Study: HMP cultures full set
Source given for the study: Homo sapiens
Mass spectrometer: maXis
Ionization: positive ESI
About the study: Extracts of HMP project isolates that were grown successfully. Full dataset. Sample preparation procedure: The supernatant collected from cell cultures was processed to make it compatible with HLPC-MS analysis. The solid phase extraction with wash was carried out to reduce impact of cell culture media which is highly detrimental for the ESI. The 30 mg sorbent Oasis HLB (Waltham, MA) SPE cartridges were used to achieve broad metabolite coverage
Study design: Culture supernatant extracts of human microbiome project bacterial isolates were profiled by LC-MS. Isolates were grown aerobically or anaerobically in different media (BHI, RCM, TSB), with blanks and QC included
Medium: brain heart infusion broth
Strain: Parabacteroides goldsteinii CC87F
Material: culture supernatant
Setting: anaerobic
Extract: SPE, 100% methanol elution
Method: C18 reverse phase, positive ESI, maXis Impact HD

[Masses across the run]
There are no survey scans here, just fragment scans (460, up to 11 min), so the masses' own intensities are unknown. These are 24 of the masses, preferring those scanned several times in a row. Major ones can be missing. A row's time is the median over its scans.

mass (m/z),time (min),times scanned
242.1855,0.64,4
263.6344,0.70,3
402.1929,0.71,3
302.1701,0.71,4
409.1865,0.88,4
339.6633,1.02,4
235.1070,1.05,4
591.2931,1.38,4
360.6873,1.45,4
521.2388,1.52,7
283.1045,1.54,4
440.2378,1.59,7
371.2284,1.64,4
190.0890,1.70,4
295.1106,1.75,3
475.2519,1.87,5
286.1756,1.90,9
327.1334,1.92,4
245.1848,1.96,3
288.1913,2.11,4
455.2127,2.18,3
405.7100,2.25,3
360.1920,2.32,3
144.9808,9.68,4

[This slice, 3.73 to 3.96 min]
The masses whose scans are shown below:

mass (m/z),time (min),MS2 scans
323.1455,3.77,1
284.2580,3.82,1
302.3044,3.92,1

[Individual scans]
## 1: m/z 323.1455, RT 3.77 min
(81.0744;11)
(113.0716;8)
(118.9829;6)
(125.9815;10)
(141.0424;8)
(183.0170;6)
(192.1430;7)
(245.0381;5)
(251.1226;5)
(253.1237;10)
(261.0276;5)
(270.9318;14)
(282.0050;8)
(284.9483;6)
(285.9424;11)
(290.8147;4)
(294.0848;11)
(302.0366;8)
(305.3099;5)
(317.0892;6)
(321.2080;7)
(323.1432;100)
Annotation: Ion formula probably C15H24NaO6+. Another ion of the same compound would help confirm this.

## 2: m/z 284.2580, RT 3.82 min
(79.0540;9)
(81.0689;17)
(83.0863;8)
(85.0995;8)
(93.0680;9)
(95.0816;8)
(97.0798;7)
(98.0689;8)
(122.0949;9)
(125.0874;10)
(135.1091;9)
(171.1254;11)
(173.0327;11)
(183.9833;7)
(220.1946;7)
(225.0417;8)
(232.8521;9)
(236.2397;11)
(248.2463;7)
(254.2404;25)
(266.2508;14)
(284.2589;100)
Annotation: Composition C17H34NO2+; not identified further.

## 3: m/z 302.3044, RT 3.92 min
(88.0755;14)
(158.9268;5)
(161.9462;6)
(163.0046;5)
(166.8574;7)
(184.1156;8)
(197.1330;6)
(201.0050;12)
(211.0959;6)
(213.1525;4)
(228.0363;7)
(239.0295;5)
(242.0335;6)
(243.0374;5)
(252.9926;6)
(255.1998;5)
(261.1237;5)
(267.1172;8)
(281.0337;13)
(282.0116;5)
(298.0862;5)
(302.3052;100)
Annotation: Composition C18H40NO2+; not identified further. This scan alone may not settle the call.

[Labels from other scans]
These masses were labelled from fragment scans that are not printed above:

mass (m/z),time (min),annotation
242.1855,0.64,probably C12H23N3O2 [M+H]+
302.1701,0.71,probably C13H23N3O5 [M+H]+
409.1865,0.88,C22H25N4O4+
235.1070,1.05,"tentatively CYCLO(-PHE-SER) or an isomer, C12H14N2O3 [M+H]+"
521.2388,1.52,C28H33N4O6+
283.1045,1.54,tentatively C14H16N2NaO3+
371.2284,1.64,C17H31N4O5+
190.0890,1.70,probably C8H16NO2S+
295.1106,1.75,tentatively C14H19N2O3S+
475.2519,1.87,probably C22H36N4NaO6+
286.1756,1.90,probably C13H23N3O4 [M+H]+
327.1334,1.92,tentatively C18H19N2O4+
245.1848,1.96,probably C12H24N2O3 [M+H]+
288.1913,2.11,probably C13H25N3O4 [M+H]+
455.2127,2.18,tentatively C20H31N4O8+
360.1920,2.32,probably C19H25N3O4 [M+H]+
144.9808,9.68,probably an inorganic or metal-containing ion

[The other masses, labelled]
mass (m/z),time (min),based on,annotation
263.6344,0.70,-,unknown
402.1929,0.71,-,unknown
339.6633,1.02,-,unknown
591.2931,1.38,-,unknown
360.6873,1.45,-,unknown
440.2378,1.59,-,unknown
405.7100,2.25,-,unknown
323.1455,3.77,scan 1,tentatively C15H24NaO6+
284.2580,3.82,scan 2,probably C17H34NO2+
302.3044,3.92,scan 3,probably C18H40NO2+